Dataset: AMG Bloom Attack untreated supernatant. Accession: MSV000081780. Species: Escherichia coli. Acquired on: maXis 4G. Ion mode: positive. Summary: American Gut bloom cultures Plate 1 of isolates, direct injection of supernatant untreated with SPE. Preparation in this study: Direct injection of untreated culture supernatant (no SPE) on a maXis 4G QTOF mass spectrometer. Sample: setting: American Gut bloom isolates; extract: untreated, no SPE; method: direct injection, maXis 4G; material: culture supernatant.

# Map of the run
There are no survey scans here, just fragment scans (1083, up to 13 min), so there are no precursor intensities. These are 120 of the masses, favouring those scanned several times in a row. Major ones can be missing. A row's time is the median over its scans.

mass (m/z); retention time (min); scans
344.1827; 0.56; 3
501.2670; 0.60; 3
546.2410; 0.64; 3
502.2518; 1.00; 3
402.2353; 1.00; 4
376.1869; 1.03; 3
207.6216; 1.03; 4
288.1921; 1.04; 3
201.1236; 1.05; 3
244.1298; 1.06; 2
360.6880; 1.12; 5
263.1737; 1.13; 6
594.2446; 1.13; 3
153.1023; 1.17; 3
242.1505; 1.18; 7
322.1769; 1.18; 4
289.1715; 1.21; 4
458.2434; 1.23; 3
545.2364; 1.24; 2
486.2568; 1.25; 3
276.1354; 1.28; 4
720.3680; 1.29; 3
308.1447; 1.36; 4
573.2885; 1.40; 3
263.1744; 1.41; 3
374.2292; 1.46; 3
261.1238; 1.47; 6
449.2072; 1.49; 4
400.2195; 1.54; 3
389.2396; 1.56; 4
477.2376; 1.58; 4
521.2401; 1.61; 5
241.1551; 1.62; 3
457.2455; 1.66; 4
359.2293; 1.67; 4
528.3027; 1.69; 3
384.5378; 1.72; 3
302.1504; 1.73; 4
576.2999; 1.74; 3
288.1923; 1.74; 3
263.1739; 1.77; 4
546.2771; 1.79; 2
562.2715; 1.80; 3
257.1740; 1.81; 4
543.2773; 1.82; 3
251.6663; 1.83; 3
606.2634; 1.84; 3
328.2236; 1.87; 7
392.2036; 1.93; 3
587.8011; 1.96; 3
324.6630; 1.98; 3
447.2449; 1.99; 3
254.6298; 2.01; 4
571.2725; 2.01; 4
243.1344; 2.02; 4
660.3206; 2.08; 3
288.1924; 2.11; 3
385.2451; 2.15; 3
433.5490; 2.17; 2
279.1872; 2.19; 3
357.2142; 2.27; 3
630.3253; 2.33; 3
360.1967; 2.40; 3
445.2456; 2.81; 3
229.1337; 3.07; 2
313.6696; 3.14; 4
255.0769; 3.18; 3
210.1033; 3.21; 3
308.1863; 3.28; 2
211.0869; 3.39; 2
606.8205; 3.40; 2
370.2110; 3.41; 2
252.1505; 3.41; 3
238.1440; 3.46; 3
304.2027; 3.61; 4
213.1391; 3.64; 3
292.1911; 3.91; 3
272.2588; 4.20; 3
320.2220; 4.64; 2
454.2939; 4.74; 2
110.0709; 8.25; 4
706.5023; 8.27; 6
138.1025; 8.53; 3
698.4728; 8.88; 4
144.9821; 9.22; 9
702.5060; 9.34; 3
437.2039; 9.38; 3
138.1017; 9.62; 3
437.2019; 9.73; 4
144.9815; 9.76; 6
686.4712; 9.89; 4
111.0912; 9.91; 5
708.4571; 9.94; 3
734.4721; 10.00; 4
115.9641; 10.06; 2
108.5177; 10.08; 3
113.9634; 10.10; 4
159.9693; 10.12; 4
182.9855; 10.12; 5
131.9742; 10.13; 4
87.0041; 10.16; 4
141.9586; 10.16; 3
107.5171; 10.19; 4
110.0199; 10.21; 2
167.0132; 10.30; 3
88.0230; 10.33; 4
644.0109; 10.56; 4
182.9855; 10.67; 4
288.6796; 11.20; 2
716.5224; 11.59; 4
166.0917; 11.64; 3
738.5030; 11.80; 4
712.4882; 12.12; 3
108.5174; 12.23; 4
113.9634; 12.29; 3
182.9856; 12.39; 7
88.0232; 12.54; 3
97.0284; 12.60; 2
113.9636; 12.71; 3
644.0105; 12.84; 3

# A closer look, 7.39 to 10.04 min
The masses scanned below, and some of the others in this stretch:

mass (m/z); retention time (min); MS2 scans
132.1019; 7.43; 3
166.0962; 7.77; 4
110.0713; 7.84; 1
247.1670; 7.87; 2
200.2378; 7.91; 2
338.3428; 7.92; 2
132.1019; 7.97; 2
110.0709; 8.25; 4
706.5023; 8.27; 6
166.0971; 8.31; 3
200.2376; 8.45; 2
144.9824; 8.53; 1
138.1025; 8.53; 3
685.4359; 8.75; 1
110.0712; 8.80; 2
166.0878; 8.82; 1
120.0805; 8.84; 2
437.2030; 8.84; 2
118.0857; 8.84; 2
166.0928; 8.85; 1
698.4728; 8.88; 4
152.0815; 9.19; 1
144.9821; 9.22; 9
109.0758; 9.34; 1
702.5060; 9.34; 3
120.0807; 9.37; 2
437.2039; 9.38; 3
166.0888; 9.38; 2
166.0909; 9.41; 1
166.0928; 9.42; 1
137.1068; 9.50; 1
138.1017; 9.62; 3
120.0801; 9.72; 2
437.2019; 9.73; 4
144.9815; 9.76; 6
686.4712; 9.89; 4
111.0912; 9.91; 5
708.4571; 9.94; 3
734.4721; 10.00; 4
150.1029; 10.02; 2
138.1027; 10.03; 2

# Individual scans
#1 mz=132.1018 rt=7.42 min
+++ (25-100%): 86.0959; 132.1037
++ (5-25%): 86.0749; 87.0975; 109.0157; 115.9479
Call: Tentatively Leucine, CC(C)CC(N)C(=O)O or a related isomer (C6H13NO2, [M+H]+). Class: Carboxylic acids and derivatives.
Assigned peaks:
  86.0959: C5H12N+

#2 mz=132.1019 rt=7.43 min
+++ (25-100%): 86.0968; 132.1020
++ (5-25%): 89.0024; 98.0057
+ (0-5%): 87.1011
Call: Likely formula C6H13NO2 ([M+H]+, ion C6H14NO2+).
Assigned peaks:
  132.1020: precursor
  86.0968: C5H12N+
Possible structures for C6H13NO2 [M+H]+ (probability):
  Leucine, CC(C)CC(N)C(=O)O, p=0.34
  other, p=0.66

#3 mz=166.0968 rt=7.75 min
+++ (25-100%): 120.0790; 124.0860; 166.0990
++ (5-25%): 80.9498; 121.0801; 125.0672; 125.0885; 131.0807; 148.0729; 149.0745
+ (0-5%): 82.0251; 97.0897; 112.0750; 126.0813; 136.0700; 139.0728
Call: Losses from the precursor: C2H2O to 124.0860.

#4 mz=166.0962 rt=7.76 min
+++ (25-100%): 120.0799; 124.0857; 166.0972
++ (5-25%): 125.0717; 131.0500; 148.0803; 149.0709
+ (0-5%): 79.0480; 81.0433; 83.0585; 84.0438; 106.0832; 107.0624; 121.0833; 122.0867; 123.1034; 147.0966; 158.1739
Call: Losses from the precursor: C2H2O to 124.0857. Low-mass fragments fit 84.0438 C4H6NO+.

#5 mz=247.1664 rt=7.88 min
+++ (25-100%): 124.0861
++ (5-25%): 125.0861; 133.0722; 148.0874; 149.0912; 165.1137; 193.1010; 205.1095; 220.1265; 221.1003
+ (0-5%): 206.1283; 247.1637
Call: The ion is C12H19N6+. A better scan would help confirm this.
Assigned peaks:
  247.1637: precursor
  165.1137: C8H13N4+
  148.0874: C8H10N3+
  124.0861: C6H10N3+

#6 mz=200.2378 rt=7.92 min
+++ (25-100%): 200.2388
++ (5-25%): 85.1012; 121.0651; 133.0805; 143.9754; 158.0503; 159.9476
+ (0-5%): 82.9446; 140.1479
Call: Best ion formula, uncertain: C13H30N+.

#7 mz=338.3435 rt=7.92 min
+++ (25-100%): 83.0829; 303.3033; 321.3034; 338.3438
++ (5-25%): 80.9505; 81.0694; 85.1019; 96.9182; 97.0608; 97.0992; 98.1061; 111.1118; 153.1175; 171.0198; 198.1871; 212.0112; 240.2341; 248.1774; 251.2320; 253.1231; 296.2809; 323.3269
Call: Best ion formula, uncertain: C22H44NO+. Some main peaks are unassigned, so the spectrum may be mixed.

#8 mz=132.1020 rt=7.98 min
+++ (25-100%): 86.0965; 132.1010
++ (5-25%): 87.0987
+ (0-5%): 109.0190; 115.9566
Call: Likely formula C6H13NO2 ([M+H]+, ion C6H14NO2+).
Assigned peaks:
  132.1010: precursor
  86.0965: C5H12N+
Possible structures for C6H13NO2 [M+H]+ (probability):
  Leucine, CC(C)CC(N)C(=O)O, p=0.43
  Isoleucine, CCC(C)C(N)C(=O)O, p=0.05
  other, p=0.52

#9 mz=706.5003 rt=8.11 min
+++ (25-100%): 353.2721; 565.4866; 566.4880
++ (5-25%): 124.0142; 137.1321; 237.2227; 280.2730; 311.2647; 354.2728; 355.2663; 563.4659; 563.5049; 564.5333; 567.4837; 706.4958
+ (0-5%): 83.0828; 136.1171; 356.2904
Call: Tentatively the lipid PE 32:1;O (C37H72NO9P, [M+H]+). A better scan would help confirm this.
Assigned peaks:
  706.4958: precursor
  564.5333: C36H70NO3+
  563.5049: C36H67O4+
  563.4659: C35H63O5+
  353.2721: C24H35NO+•
  237.2227: C16H29O+
  137.1321: C10H17+

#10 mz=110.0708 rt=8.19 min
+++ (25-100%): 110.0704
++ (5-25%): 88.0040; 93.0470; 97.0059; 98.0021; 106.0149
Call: The ion is C5H8N3+. A better scan would help confirm this.

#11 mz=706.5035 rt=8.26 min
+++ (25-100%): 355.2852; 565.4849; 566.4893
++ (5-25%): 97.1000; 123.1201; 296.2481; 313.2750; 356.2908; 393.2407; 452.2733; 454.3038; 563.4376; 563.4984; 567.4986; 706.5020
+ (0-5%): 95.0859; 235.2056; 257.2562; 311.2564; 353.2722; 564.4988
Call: Likely formula C37H72NO9P ([M+H]+, ion C37H73NO9P+). Class: Glycerophospholipids.
Assigned peaks:
  706.5020: precursor
  567.4986: C35H67O5+
  565.4849: C35H65O5+
  393.2407: C19H38O6P+
  355.2852: C21H39O4+
  313.2750: C19H37O3+
  311.2564: C19H35O3+
  235.2056: C16H27O+
  95.0859: C7H11+

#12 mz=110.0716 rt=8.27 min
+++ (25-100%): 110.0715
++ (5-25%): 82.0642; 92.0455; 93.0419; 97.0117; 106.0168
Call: Likely formula C5H7N3 ([M+H]+, ion C5H8N3+).

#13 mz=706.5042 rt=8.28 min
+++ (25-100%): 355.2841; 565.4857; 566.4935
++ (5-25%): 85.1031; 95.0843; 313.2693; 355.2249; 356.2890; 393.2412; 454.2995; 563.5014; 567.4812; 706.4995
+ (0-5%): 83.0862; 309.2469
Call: Likely formula C37H72NO9P ([M+H]+, ion C37H73NO9P+).
Assigned peaks:
  706.4995: precursor
  566.4935: C31H69NO5P+
  565.4857: C35H65O5+
  563.5014: C36H67O4+
  393.2412: C19H38O6P+
  355.2841: C21H39O4+
  83.0862: C6H11+
Possible structures for C37H72NO9P [M+H]+ (probability):
  CCCCCCCCCCCCCCCC(=O)OC(COC(C)=O)COP(=O)(O)OCCNC(=O)CCCCCCCCCCCCC, p=0.10
  CCCCCCCCCCCCCCCC(=O)OCC(COP(=O)(O)OCCNC(=O)CCCCCCCCCCCCC)OC(C)=O, p=0.10
  other, p=0.80

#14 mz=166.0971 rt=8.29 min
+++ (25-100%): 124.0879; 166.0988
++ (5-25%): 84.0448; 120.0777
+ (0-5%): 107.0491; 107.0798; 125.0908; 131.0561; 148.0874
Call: Best ion formula, uncertain: C8H12N3O+. A better scan would help confirm this.

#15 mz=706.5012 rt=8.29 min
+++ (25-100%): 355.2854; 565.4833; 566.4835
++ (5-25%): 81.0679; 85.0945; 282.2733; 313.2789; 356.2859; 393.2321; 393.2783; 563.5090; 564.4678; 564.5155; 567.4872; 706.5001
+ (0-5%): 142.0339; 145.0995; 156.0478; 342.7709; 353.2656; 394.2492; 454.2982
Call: The ion is C37H73NO9P+.
Assigned peaks:
  706.5001: precursor
  565.4833: C35H65O5+
  393.2783: C20H42O5P+
  355.2854: C21H39O4+
  142.0339: C2H8NO6+

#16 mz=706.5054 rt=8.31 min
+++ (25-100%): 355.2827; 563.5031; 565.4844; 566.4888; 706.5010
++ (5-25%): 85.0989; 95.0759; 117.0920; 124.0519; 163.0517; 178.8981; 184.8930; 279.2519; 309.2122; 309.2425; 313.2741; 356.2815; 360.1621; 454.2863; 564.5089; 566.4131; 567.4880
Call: Best ion formula, uncertain: C37H73NO9P+.
Assigned peaks:
  706.5010: precursor
  565.4844: C35H65O5+
  563.5031: C36H67O4+
  356.2815: C20H38NO4+
  355.2827: C21H39O4+
  313.2741: C19H37O3+
  309.2425: C19H33O3+
  163.0517: C6H12O3P+
  117.0920: C6H13O2+

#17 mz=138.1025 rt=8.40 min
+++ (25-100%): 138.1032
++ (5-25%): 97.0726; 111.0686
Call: Best ion formula, uncertain: C7H12N3+. A better scan would help confirm this.

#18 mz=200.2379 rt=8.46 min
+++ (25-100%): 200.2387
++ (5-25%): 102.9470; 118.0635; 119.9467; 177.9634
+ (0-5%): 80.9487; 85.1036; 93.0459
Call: Best ion formula, uncertain: C13H30N+.

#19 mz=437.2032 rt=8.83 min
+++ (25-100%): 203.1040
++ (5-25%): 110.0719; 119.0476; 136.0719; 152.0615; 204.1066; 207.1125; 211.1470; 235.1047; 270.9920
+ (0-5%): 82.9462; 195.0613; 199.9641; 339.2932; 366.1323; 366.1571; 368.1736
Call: Best ion formula, uncertain: C20H29N4O7+. A better scan would help confirm this.
Assigned peaks:
  366.1571: C18H24NO7+
  235.1047: C7H15N4O5+
  211.1470: C16H19+
  207.1125: C11H15N2O2+
  203.1040: C11H13N3O+•
  195.0613: C5H11N2O6+
  136.0719: C3H10N3O3+
  110.0719: C5H8N3+
Possible structures for C20H28N4O7 [M+H]+ (probability):
  CC(N)C(=O)NC(Cc1ccc(O)cc1)C(=O)N1CCCC1C(=O)NC(CO)C(=O)O (in silico), p=0.13
  other, p=0.87

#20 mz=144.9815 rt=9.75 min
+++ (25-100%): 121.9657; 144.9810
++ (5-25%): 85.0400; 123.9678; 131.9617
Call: Reads as inorganic or metal-containing ion.

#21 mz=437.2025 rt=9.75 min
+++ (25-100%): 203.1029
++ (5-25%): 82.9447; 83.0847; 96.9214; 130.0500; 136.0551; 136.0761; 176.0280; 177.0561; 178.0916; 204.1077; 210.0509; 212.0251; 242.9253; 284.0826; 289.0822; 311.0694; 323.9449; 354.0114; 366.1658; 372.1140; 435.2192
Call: Low-mass fragments fit 136.0761 C8H10NO+, 130.0500 C5H8NO3+, 83.0847 C6H11+. Commonly read as 136.0761 (tyrosine immonium), though other structures fit.

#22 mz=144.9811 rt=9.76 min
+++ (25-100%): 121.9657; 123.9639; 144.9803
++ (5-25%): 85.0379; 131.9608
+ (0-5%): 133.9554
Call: Reads as inorganic or metal-containing ion.

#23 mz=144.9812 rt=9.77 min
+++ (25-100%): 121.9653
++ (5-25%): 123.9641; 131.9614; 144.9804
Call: Reads as inorganic or metal-containing ion.

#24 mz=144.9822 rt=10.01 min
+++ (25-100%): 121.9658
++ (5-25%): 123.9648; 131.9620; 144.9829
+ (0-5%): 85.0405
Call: Reads as inorganic or metal-containing ion.

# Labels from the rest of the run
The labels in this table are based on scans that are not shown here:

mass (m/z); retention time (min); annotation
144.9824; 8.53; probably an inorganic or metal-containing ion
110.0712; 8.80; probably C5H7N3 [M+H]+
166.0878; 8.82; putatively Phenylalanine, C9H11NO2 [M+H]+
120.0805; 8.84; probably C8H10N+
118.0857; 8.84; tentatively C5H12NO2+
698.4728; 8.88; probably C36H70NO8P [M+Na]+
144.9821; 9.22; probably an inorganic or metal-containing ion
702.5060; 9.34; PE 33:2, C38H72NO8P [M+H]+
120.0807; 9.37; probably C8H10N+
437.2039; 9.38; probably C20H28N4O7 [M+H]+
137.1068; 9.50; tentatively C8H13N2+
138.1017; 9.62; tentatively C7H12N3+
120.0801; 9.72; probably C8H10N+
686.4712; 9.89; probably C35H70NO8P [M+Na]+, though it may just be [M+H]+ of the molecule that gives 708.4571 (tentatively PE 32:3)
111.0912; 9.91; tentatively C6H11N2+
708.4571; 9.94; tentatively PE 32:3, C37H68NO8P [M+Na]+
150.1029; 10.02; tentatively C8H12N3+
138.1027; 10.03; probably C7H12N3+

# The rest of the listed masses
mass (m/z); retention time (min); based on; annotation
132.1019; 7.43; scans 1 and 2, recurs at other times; tentatively Leucine or an isomer, C6H13NO2 [M+H]+ (perhaps background, or a peak's tail)
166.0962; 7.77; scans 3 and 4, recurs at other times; unknown (perhaps background, or a peak's tail)
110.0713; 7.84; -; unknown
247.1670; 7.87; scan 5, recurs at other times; probably C12H19N6+ (perhaps background, or a peak's tail)
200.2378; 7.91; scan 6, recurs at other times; tentatively C13H30N+ (perhaps background, or a peak's tail)
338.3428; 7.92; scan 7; tentatively C22H44NO+ (the spectrum may be mixed)
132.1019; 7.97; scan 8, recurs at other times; probably C6H13NO2 [M+H]+ (perhaps background, or a peak's tail)
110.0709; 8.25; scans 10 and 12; probably C5H7N3 [M+H]+
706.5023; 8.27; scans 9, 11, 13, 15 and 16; tentatively PE 32:1;O, C37H72NO9P [M+H]+
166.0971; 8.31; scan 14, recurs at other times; tentatively C8H12N3O+ (perhaps background, or a peak's tail)
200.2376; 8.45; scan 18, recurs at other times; tentatively C13H30N+ (perhaps background, or a peak's tail)
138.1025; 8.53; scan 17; tentatively C7H12N3+
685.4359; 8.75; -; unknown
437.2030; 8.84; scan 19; tentatively C20H29N4O7+
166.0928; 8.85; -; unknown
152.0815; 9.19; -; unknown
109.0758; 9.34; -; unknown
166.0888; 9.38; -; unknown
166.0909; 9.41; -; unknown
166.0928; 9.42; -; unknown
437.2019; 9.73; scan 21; unknown
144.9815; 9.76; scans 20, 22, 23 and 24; probably an inorganic or metal-containing ion
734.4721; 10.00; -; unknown